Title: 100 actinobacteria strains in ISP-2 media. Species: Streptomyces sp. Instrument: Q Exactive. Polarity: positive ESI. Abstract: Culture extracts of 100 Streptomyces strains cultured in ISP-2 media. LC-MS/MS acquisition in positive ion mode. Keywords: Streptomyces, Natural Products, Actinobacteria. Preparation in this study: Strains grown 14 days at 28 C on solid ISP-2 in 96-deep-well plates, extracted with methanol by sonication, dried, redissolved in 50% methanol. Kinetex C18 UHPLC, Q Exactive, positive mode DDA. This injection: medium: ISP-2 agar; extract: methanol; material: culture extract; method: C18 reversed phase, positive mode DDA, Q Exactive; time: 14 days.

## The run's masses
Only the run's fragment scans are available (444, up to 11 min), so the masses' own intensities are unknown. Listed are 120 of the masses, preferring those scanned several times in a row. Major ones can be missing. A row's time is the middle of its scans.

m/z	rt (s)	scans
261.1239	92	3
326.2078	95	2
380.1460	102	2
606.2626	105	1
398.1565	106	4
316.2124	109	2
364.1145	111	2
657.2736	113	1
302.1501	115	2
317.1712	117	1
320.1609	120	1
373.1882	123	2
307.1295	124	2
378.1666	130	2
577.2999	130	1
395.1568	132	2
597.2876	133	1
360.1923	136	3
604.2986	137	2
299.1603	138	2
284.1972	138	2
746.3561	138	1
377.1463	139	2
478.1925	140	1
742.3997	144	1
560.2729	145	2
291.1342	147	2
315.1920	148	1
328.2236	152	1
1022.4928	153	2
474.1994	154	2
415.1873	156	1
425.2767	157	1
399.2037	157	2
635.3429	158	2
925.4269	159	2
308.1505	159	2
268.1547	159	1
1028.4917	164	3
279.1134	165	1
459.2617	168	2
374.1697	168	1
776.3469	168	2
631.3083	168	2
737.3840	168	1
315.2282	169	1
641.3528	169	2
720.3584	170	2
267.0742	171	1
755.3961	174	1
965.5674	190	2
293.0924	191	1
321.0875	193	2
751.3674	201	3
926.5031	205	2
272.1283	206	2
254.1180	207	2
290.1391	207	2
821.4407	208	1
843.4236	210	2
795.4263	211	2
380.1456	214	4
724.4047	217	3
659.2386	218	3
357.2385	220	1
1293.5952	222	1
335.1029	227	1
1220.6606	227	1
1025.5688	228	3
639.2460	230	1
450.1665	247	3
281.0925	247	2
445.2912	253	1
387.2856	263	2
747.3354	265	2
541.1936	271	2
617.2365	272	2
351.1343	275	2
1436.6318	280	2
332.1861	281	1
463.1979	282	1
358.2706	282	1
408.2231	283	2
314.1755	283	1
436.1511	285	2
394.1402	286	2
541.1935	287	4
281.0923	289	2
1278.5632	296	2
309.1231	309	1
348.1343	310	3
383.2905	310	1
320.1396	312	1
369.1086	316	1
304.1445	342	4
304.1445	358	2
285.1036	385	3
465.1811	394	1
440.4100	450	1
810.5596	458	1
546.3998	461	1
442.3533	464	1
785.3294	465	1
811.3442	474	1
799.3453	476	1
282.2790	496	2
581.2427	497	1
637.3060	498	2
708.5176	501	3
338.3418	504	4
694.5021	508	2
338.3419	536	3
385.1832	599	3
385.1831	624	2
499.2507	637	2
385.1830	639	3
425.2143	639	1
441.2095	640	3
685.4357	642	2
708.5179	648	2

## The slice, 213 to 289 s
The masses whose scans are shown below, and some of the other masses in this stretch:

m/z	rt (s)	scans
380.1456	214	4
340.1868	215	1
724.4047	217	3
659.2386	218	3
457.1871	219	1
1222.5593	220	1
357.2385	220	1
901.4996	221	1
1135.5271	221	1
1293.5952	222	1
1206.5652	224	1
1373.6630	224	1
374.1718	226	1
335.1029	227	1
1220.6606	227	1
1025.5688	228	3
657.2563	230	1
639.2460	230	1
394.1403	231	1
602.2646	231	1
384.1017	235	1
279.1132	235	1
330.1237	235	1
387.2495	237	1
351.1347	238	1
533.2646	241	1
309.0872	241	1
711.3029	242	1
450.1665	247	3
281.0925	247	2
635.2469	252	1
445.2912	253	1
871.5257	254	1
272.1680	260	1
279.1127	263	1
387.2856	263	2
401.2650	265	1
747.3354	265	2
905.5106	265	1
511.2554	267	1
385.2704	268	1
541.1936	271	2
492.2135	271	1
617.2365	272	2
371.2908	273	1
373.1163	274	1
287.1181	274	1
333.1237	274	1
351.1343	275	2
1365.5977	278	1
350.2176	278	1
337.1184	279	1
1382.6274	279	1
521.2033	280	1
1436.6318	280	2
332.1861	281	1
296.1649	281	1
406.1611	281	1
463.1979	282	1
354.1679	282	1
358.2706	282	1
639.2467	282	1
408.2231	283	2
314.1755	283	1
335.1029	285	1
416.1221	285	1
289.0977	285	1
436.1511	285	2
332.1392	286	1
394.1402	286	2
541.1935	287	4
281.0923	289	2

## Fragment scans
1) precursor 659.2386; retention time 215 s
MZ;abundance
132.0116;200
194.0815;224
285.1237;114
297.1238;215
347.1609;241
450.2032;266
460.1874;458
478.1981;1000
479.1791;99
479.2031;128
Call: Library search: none. Formula candidates: C39H35N2O8+ 0.09.

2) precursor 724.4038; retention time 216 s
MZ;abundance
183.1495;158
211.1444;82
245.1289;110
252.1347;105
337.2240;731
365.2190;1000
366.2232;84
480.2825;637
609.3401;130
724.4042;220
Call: Likely formula C37H53N7O8 ([M+H]+, ion C37H54N7O8+). Estimated probability 0.98. Class: Polypeptides.
Structure candidates for C37H53N7O8 [M+H]+, most likely first: CCC(C)C(NC(=O)C1CCCN1C(=O)CNC(=O)C1CCCN1C(=O)C(Cc1ccccc1)NC(=O)C1CCCN1)C(=O)N1CCCC1C(=O)O (in silico) 0.15 | CC(C)CC(NC(=O)C1CCCN1C(=O)CNC(=O)C1CCCN1C(=O)C(Cc1ccccc1)NC(=O)C1CCCN1)C(=O)N1CCCC1C(=O)O (in silico) 0.03 | not listed 0.82
Peak assignments: 724.4042 C37H54N7O8+ precursor | 480.2825 C23H38N5O6+ | 252.1347 C12H18N3O3+ | 245.1289 C14H17N2O2+ | 211.1444 C11H19N2O2+ | 183.1495 C10H19N2O+

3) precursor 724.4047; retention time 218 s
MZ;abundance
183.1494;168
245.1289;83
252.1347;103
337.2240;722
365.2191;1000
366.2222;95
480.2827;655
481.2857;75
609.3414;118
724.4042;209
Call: Likely formula C37H53N7O8 ([M+H]+, ion C37H54N7O8+). Estimated probability 0.98.
Structure candidates for C37H53N7O8 [M+H]+, most likely first: CCC(C)C(NC(=O)C1CCCN1C(=O)CNC(=O)C1CCCN1C(=O)C(Cc1ccccc1)NC(=O)C1CCCN1)C(=O)N1CCCC1C(=O)O (in silico) 0.15 | CC(C)CC(NC(=O)C1CCCN1C(=O)CNC(=O)C1CCCN1C(=O)C(Cc1ccccc1)NC(=O)C1CCCN1)C(=O)N1CCCC1C(=O)O (in silico) 0.03 | not listed 0.82
Peak assignments: 724.4042 C37H54N7O8+ precursor | 480.2827 C23H38N5O6+ | 365.2191 C18H29N4O4+ | 252.1347 C12H18N3O3+ | 245.1289 C14H17N2O2+ | 183.1494 C10H19N2O+

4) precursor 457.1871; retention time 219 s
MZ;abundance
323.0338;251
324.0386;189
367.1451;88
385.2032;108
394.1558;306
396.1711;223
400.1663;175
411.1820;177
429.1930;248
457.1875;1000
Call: Tentative composition C26H25N4O4+. Estimated probability 0.58.
Peak assignments: 457.1875 C26H25N4O4+ precursor | 429.1930 C25H25N4O3+ (loss of CO) | 411.1820 C25H23N4O2+ (loss of CH2O2) | 400.1663 C24H22N3O3+ (loss of C2H3NO) | 396.1711 C25H22N3O2+ (loss of CH3NO2) | 394.1558 C25H20N3O2+ (loss of CH5NO2) | 385.2032 C24H25N4O+ (loss of C2O3) | 367.1451 C24H19N2O2+ (loss of C2H6N2O2)

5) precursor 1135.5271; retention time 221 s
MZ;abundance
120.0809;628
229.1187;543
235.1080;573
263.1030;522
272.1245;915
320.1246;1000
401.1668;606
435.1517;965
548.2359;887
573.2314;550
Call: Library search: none. No confident formula. Small ions: 120.0809 C8H10N+.

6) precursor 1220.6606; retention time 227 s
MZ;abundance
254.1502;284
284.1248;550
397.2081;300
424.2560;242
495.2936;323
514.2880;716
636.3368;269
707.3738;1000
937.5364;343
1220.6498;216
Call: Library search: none. No confident formula.

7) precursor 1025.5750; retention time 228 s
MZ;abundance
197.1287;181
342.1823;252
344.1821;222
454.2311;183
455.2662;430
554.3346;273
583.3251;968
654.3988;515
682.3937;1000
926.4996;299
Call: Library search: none. No confident formula.

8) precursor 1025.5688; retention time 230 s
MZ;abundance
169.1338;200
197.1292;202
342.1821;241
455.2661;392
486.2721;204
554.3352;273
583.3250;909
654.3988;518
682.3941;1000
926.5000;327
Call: Tentative composition C50H77N10O13+. Estimated probability 0.51.
Peak assignments: 926.5000 C45H68N9O12+ (loss of C5H9NO) | 342.1821 C19H24N3O3+ | 197.1292 C10H17N2O2+ | 169.1338 C9H17N2O+

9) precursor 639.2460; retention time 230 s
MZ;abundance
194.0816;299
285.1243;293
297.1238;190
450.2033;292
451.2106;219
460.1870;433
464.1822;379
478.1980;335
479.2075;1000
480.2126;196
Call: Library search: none. Formula candidates: C35H35N4O8+ 0.18.

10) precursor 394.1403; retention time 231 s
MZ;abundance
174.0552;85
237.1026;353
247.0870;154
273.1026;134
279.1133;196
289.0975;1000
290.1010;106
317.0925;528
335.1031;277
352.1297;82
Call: Likely formula C21H19N3O5 ([M+H]+, ion C21H20N3O5+). Estimated probability 0.85. Class: Carboxylic acids and derivatives.
Peak assignments: 352.1297 C19H18N3O4+ (loss of C2H2O) | 335.1031 C19H15N2O4+ (loss of C2H5NO) | 317.0925 C19H13N2O3+ (loss of C2H7NO2) | 289.0975 C18H13N2O2+ | 279.1133 C17H15N2O2+ | 273.1026 C18H13N2O+ | 247.0870 C16H11N2O+ | 237.1026 C15H13N2O+ | 174.0552 C10H8NO2+

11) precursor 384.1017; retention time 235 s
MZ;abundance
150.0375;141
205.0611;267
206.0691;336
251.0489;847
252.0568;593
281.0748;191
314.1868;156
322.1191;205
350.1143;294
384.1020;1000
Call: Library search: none. Formula candidates: C19H18N3O4S+ 0.78; C16H19FN3O5S+ 0.20. The first would be C19H17N3O4S as [M+H]+. Assuming C19H18N3O4S+: assigned ions: 350.1143 C19H16N3O4+, 322.1191 C18H16N3O3+, 281.0748 C16H13N2OS+, 251.0489 C11H11N2O3S+, 205.0611 C10H9N2O3+, 150.0375 C8H8NS+. Precursor loses H2S to 350.1143.

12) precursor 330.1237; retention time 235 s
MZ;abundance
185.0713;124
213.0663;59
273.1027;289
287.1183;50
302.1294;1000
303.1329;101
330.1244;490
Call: Likely formula C20H15N3O2 ([M+H]+, ion C20H16N3O2+). Estimated probability 0.72.
Peak assignments: 330.1244 C20H16N3O2+ precursor | 302.1294 C19H16N3O+ (loss of CO) | 287.1183 C19H15N2O+ (loss of HNCO) | 273.1027 C18H13N2O+ (loss of C2H3NO) | 213.0663 C12H9N2O2+ | 185.0713 C11H9N2O+

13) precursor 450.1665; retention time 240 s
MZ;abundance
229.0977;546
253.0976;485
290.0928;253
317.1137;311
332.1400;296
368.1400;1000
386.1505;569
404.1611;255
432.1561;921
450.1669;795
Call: Likely formula C24H23N3O6 ([M+H]+, ion C24H24N3O6+). Estimated probability 0.85.
Peak assignments: 450.1669 C24H24N3O6+ precursor | 432.1561 C24H22N3O5+ (loss of H2O) | 404.1611 C23H22N3O4+ (loss of CH2O2) | 386.1505 C23H20N3O3+ (loss of CH2O2 + H2O) | 368.1400 C23H18N3O2+ | 332.1400 C20H18N3O2+ | 317.1137 C16H17N2O5+ | 290.0928 C17H12N3O2+ | 253.0976 C15H13N2O2+ | 229.0977 C13H13N2O2+

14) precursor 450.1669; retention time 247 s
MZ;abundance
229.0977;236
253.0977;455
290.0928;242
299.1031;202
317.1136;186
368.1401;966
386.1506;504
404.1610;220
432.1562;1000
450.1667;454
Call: Likely formula C24H23N3O6 ([M+H]+, ion C24H24N3O6+). Estimated probability 0.85.
Peak assignments: 450.1667 C24H24N3O6+ precursor | 432.1562 C24H22N3O5+ (loss of H2O) | 404.1610 C23H22N3O4+ (loss of CH2O2) | 386.1506 C23H20N3O3+ (loss of CH2O2 + H2O) | 368.1401 C23H18N3O2+ | 317.1136 C16H17N2O5+ | 299.1031 C16H15N2O4+ | 290.0928 C17H12N3O2+ | 253.0977 C15H13N2O2+ | 229.0977 C13H13N2O2+

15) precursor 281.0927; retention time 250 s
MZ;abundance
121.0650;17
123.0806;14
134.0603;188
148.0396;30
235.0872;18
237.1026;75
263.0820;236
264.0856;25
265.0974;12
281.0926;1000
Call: Likely formula C16H12N2O3 ([M+H]+, ion C16H13N2O3+). Estimated probability 0.99.
Peak assignments: 281.0926 C16H13N2O3+ precursor | 263.0820 C16H11N2O2+ (loss of H2O) | 237.1026 C15H13N2O+ (loss of CO2) | 235.0872 C15H11N2O+ (loss of CH2O2) | 148.0396 C8H6NO2+ | 134.0603 C8H8NO+ | 121.0650 C8H9O+

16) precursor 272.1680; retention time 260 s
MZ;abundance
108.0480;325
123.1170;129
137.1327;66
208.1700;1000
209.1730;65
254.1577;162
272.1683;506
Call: Tentative composition C14H26NO2S+. Estimated probability 0.85.
Peak assignments: 272.1683 C14H26NO2S+ precursor | 254.1577 C14H24NOS+ (loss of H2O) | 208.1700 C13H22NO+ (loss of CH4OS) | 137.1327 C10H17+ | 123.1170 C9H15+ | 108.0480 C3H10NOS+

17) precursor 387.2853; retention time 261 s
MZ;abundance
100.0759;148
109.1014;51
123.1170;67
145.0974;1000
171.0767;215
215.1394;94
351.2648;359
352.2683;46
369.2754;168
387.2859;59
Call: Likely formula C20H38N2O5 ([M+H]+, ion C20H39N2O5+). Estimated probability 0.95. Class: Carboxylic acids and derivatives.
Peak assignments: 387.2859 C20H39N2O5+ precursor | 369.2754 C20H37N2O4+ (loss of H2O) | 351.2648 C20H35N2O3+ (loss of 2 H2O) | 215.1394 C10H19N2O3+ | 171.0767 C7H11N2O3+ | 145.0974 C6H13N2O2+ | 123.1170 C9H15+ | 109.1014 C8H13+ | 100.0759 C5H10NO+

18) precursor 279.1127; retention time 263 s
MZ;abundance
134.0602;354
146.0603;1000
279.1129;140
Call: Likely formula C17H14N2O2 ([M+H]+, ion C17H15N2O2+). Estimated probability 0.96.
Structure candidates for C17H14N2O2 [M+H]+, most likely first: 3-[(5-hydroxy-1H-indol-3-yl)methyl]-1H-indol-5-ol, Oc1ccc2[nH]cc(Cc3c[nH]c4ccc(O)cc34)c2c1 0.12 | O=C1Nc2ccccc2C1CC1C(=O)Nc2ccccc21 (in silico) 0.03 | not listed 0.85
Peak assignments: 279.1129 C17H15N2O2+ precursor | 146.0603 C9H8NO+ | 134.0602 C8H8NO+

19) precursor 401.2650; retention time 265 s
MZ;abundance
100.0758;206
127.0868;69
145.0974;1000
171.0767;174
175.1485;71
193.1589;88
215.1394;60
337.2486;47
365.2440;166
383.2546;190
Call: Tentative composition C20H37N2O6+. Estimated probability 0.90.
Peak assignments: 383.2546 C20H35N2O5+ (loss of H2O) | 365.2440 C20H33N2O4+ (loss of 2 H2O) | 337.2486 C19H33N2O3+ (loss of CH2O2 + H2O) | 215.1394 C10H19N2O3+ | 193.1589 C13H21O+ | 175.1485 C13H19+ | 171.0767 C7H11N2O3+ | 145.0974 C6H13N2O2+ | 127.0868 C6H11N2O+ | 100.0758 C5H10NO+

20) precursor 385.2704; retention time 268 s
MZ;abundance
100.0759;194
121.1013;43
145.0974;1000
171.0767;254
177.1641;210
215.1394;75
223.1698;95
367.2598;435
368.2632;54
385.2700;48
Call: Ion formula C20H37N2O5+; adduct and structure open. Estimated probability 0.90.
Peak assignments: 385.2700 C20H37N2O5+ precursor | 367.2598 C20H35N2O4+ (loss of H2O) | 223.1698 C14H23O2+ | 215.1394 C10H19N2O3+ | 177.1641 C13H21+ | 171.0767 C7H11N2O3+ | 145.0974 C6H13N2O2+ | 121.1013 C9H13+ | 100.0759 C5H10NO+

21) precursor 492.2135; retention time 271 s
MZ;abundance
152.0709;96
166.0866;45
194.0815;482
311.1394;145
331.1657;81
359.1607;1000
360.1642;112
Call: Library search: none. Formula candidates: C27H30N3O6+ 0.44. Small ions: 152.0709 C8H10NO2+.

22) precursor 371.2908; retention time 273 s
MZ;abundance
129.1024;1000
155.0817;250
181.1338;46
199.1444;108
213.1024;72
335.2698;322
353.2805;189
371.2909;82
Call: Tentative composition C20H39N2O4+. Estimated probability 0.88.
Peak assignments: 371.2909 C20H39N2O4+ precursor | 353.2805 C20H37N2O3+ (loss of H2O) | 335.2698 C20H35N2O2+ (loss of 2 H2O) | 199.1444 C10H19N2O2+ | 181.1338 C10H17N2O+ | 155.0817 C7H11N2O2+ | 129.1024 C6H13N2O+

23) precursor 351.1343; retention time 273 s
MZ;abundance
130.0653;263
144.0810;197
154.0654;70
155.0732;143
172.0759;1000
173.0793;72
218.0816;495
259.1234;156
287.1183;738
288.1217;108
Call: Tentative composition C20H19N2O4+. Estimated probability 0.51.
Peak assignments: 287.1183 C19H15N2O+ (loss of CH2O2 + H2O) | 259.1234 C18H15N2+ (loss of C2H4O4) | 218.0816 C12H12NO3+ | 172.0759 C11H10NO+ | 155.0732 C11H9N+• | 154.0654 C11H8N+ | 144.0810 C10H10N+ | 130.0653 C9H8N+

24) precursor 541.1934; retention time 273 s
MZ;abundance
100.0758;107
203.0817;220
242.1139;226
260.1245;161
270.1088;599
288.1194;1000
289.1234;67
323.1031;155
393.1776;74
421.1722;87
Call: Tentative composition C25H34NO10S+. The selected precursor is its M+1 isotope peak. Estimated probability 0.71.

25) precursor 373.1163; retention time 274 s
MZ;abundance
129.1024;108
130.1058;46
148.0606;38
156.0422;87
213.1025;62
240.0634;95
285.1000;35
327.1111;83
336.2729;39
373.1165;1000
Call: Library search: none. Formula candidates: C16H22ClN2O6+ 0.17. Precursor loses CH2O2 to 327.1111. Small ions: 129.1024 C6H13N2O+.

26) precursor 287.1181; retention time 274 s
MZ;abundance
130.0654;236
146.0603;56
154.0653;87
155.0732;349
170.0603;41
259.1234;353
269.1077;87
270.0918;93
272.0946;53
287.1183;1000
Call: Likely formula C19H14N2O ([M+H]+, ion C19H15N2O+). Estimated probability 0.88.
Structure candidates for C19H14N2O [M+H]+, most likely first: O=C1Nc2ccccc2C1=C1CCc2[nH]c3ccccc3c21 (in silico) 0.11 | O=C1c2ccccc2NC12C=Cc1[nH]c3ccccc3c1C2 (in silico) 0.04 | O=C1c2ccccc2N2CC=CC12c1c[nH]c2ccccc12 (in silico) 0.03 | not listed 0.82
Peak assignments: 287.1183 C19H15N2O+ precursor | 272.0946 C18H12N2O+• | 270.0918 C19H12NO+ (loss of NH3) | 269.1077 C19H13N2+ (loss of H2O) | 259.1234 C18H15N2+ (loss of CO) | 170.0603 C11H8NO+ | 155.0732 C11H9N+• | 154.0653 C11H8N+ | 146.0603 C9H8NO+ | 130.0654 C9H8N+

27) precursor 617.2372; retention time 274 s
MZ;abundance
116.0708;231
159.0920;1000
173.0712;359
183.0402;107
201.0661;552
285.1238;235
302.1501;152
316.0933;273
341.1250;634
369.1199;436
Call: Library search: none. No confident formula. Small ions: 159.0920 C10H11N2+, 116.0708 C5H10NO2+.

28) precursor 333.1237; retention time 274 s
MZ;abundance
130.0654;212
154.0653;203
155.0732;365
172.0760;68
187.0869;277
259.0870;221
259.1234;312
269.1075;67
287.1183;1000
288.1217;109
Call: Likely formula C20H16N2O3 ([M+H]+, ion C20H17N2O3+). Estimated probability 0.82.
Structure candidates for C20H16N2O3 [M+H]+, most likely first: Camptothecin-OH, CCC1C(=O)OCc2c1cc1n(c2=O)Cc2cc3ccccc3nc2-1 0.14 | not listed 0.86
Peak assignments: 287.1183 C19H15N2O+ (loss of CH2O2) | 269.1075 C19H13N2+ (loss of CH2O2 + H2O) | 259.1234 C18H15N2+ (loss of C2H2O3) | 259.0870 C17H11N2O+ (loss of C3H6O2) | 187.0869 C11H11N2O+ | 172.0760 C11H10NO+ | 155.0732 C11H9N+• | 154.0653 C11H8N+ | 130.0654 C9H8N+

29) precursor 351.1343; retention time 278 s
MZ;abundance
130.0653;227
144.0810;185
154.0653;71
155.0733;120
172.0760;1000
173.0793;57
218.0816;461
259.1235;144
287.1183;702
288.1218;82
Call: Tentative composition C20H19N2O4+. Estimated probability 0.51.
Peak assignments: 287.1183 C19H15N2O+ (loss of CH2O2 + H2O) | 259.1235 C18H15N2+ (loss of C2H4O4) | 218.0816 C12H12NO3+ | 172.0760 C11H10NO+ | 155.0733 C11H9N+• | 154.0653 C11H8N+ | 144.0810 C10H10N+ | 130.0653 C9H8N+

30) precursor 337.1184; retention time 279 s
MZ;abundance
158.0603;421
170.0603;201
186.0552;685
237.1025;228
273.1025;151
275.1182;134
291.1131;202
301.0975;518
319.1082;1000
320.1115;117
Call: Likely formula C19H16N2O4 ([M+H]+, ion C19H17N2O4+). Estimated probability 0.94.
Peak assignments: 319.1082 C19H15N2O3+ (loss of H2O) | 301.0975 C19H13N2O2+ (loss of 2 H2O) | 291.1131 C18H15N2O2+ (loss of CH2O2) | 275.1182 C18H15N2O+ (loss of CH2O3) | 273.1025 C18H13N2O+ (loss of CH2O2 + H2O) | 237.1025 C15H13N2O+ | 186.0552 C11H8NO2+ | 170.0603 C11H8NO+ | 158.0603 C10H8NO+

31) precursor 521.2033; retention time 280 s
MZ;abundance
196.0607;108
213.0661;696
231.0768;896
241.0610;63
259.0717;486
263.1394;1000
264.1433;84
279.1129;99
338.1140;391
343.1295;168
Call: Tentative composition C27H29N4O7+. Estimated probability 0.58.
Peak assignments: 343.1295 C18H19N2O5+ | 338.1140 C18H16N3O4+ | 279.1129 C17H15N2O2+ | 263.1394 C14H19N2O3+ | 259.0717 C13H11N2O4+ | 241.0610 C13H9N2O3+ | 231.0768 C12H11N2O3+ | 213.0661 C12H9N2O2+ | 196.0607 C9H10NO4+

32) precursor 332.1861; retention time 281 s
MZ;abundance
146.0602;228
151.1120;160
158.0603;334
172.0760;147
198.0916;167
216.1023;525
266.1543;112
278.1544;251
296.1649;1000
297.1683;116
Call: Ion formula C19H26NO4+; adduct and structure open. Estimated probability 0.98.
Peak assignments: 296.1649 C19H22NO2+ (loss of 2 H2O) | 278.1544 C19H20NO+ (loss of 3 H2O) | 266.1543 C18H20NO+ | 216.1023 C13H14NO2+ | 198.0916 C13H12NO+ | 172.0760 C11H10NO+ | 158.0603 C10H8NO+ | 151.1120 C10H15O+ | 146.0602 C9H8NO+

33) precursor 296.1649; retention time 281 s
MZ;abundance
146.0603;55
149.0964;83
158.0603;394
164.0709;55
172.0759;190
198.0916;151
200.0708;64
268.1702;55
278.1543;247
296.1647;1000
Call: Ion formula C19H22NO2+; adduct and structure open. Estimated probability 0.96.
Peak assignments: 296.1647 C19H22NO2+ precursor | 278.1543 C19H20NO+ (loss of H2O) | 268.1702 C18H22NO+ (loss of CO) | 200.0708 C12H10NO2+ (loss of C7H12) | 198.0916 C13H12NO+ (loss of C6H10O) | 172.0759 C11H10NO+ | 164.0709 C9H10NO2+ | 158.0603 C10H8NO+ | 149.0964 C10H13O+ | 146.0603 C9H8NO+

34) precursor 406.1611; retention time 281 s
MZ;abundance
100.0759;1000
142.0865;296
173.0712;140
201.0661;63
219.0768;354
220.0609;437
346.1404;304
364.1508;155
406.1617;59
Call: Likely formula C19H23N3O7 ([M+H]+, ion C19H24N3O7+). Estimated probability 0.96. Class: Carboxylic acids and derivatives.
Structure candidates for C19H23N3O7 [M+H]+, most likely first: CC(=O)N(O)CCCCC(NC(=O)c1nc(-c2ccccc2O)oc1C)C(=O)O (in silico) 0.15 | COC(=O)C(CCCCN(O)C=O)NC(=O)c1nc(-c2ccccc2O)oc1C 0.07 | COc1cc(C(=O)NC(CCCCN(O)C(C)=O)C(=O)O)nc2c(O)cccc12 (in silico) 0.04 | not listed 0.74
Peak assignments: 406.1617 C19H24N3O7+ precursor | 364.1508 C17H22N3O6+ (loss of C2H2O) | 346.1404 C17H20N3O5+ (loss of C2H4O2) | 220.0609 C11H10NO4+ | 219.0768 C11H11N2O3+ | 201.0661 C11H9N2O2+ | 173.0712 C10H9N2O+ | 142.0865 C7H12NO2+ | 100.0759 C5H10NO+

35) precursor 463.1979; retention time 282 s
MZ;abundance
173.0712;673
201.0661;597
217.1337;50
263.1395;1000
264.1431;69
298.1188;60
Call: Likely formula C25H26N4O5 ([M+H]+, ion C25H27N4O5+). Estimated probability 0.81.
Peak assignments: 298.1188 C16H16N3O3+ | 263.1395 C14H19N2O3+ | 217.1337 C13H17N2O+ | 201.0661 C11H9N2O2+ | 173.0712 C10H9N2O+

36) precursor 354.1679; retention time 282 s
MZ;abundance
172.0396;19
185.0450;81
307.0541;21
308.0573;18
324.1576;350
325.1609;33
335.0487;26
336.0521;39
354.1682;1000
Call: Tentative composition C19H25NNaO4+. Estimated probability 0.87.
Structure candidates for C19H25NO4 [M+Na]+, most likely first: Neopynamin, CC(C)=CC1C(C(=O)OCN2C(=O)C3=C(CCCC3)C2=O)C1(C)C 0.10 | not listed 0.90
Peak assignments: 354.1682 C19H25NNaO4+ precursor | 324.1576 C18H23NNaO3+ (loss of CH2O) | 185.0450 C9H8NNaO2+• | 172.0396 C10H6NO2+

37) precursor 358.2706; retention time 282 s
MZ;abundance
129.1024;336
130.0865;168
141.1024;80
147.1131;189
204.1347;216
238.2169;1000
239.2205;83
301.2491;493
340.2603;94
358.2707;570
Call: Likely formula C18H35N3O4 ([M+H]+, ion C18H36N3O4+). Estimated probability 0.81.
Peak assignments: 358.2707 C18H36N3O4+ precursor | 340.2603 C18H34N3O3+ (loss of H2O) | 301.2491 C16H33N2O3+ (loss of C2H3NO) | 238.2169 C15H28NO+ | 204.1347 C8H18N3O3+ | 147.1131 C6H15N2O2+ | 141.1024 C7H13N2O+ | 130.0865 C6H12NO2+ | 129.1024 C6H13N2O+

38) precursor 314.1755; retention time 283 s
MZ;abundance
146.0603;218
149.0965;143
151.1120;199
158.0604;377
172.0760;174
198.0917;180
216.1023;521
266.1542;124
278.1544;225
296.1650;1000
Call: Ion formula C19H24NO3+; adduct and structure open. Estimated probability 0.99.
Peak assignments: 296.1650 C19H22NO2+ (loss of H2O) | 278.1544 C19H20NO+ (loss of 2 H2O) | 266.1542 C18H20NO+ (loss of CH4O2) | 216.1023 C13H14NO2+ (loss of C6H10O) | 198.0917 C13H12NO+ | 172.0760 C11H10NO+ | 158.0604 C10H8NO+ | 151.1120 C10H15O+ | 149.0965 C10H13O+ | 146.0603 C9H8NO+

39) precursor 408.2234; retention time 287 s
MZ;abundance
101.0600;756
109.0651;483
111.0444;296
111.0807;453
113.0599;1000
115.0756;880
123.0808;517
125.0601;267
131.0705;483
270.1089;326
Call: Likely formula C18H30O9 ([M+NH4]+, ion C18H34NO9+). Estimated probability 0.75.
Peak assignments: 131.0705 C6H11O3+ | 125.0601 C7H9O2+ | 123.0808 C8H11O+ | 115.0756 C6H11O2+ | 113.0599 C6H9O2+ | 111.0807 C7H11O+ | 111.0444 C6H7O2+ | 109.0651 C7H9O+ | 101.0600 C5H9O2+

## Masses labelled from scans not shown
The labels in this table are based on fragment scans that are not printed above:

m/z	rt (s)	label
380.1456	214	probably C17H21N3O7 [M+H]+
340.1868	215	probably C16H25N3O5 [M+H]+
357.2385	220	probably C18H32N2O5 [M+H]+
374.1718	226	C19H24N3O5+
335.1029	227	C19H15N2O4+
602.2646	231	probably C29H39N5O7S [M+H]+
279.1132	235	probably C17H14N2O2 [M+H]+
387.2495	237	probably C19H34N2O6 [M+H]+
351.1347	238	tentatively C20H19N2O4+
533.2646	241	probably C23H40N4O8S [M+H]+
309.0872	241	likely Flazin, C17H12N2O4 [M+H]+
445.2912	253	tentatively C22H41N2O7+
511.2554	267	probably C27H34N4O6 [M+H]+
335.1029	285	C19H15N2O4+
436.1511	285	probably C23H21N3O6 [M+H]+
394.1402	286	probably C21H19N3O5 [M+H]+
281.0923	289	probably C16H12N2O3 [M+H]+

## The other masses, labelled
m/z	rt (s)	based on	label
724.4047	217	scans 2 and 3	probably C37H53N7O8 [M+H]+
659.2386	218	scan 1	not assigned
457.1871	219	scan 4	tentatively C26H25N4O4+
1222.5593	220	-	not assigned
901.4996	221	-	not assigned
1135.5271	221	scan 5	not assigned
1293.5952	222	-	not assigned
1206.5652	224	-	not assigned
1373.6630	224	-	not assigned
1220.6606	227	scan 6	not assigned
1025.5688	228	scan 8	tentatively C50H77N10O13+
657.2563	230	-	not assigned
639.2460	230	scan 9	not assigned
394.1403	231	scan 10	probably C21H19N3O5 [M+H]+
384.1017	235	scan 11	not assigned
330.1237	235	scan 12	probably C20H15N3O2 [M+H]+
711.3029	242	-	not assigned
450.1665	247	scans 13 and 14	probably C24H23N3O6 [M+H]+
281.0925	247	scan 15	probably C16H12N2O3 [M+H]+
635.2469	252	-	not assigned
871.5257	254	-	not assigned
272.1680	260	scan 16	tentatively C14H26NO2S+
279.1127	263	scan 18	probably C17H14N2O2 [M+H]+
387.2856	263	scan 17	probably C20H38N2O5 [M+H]+
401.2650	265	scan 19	tentatively C20H37N2O6+
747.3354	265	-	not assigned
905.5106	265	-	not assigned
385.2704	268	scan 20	C20H37N2O5+
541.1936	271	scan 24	perhaps an isotope peak of C25H34NO10S+
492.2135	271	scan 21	not assigned
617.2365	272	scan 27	not assigned
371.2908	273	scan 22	tentatively C20H39N2O4+
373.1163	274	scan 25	not assigned
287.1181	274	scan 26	probably C19H14N2O [M+H]+
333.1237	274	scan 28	probably C20H16N2O3 [M+H]+
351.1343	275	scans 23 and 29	tentatively C20H19N2O4+
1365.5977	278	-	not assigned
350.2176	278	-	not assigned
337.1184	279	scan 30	probably C19H16N2O4 [M+H]+
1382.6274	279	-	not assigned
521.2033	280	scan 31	tentatively C27H29N4O7+
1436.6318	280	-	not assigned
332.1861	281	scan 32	C19H26NO4+
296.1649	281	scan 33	C19H22NO2+
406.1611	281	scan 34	probably C19H23N3O7 [M+H]+
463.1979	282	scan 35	probably C25H26N4O5 [M+H]+
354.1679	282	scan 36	tentatively C19H25NNaO4+
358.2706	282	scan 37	probably C18H35N3O4 [M+H]+
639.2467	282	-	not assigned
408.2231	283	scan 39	probably C18H30O9 [M+NH4]+
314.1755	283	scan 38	C19H24NO3+
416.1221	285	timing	probably [M+Na]+ of the molecule that gives 394.1402 (C21H19N3O5)
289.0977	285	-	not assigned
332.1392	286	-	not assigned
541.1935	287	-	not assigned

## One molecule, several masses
- At 286 s, 2 masses probably come from one molecule, C21H19N3O5: 394.1402 [M+H]+ and 416.1221 [M+Na]+.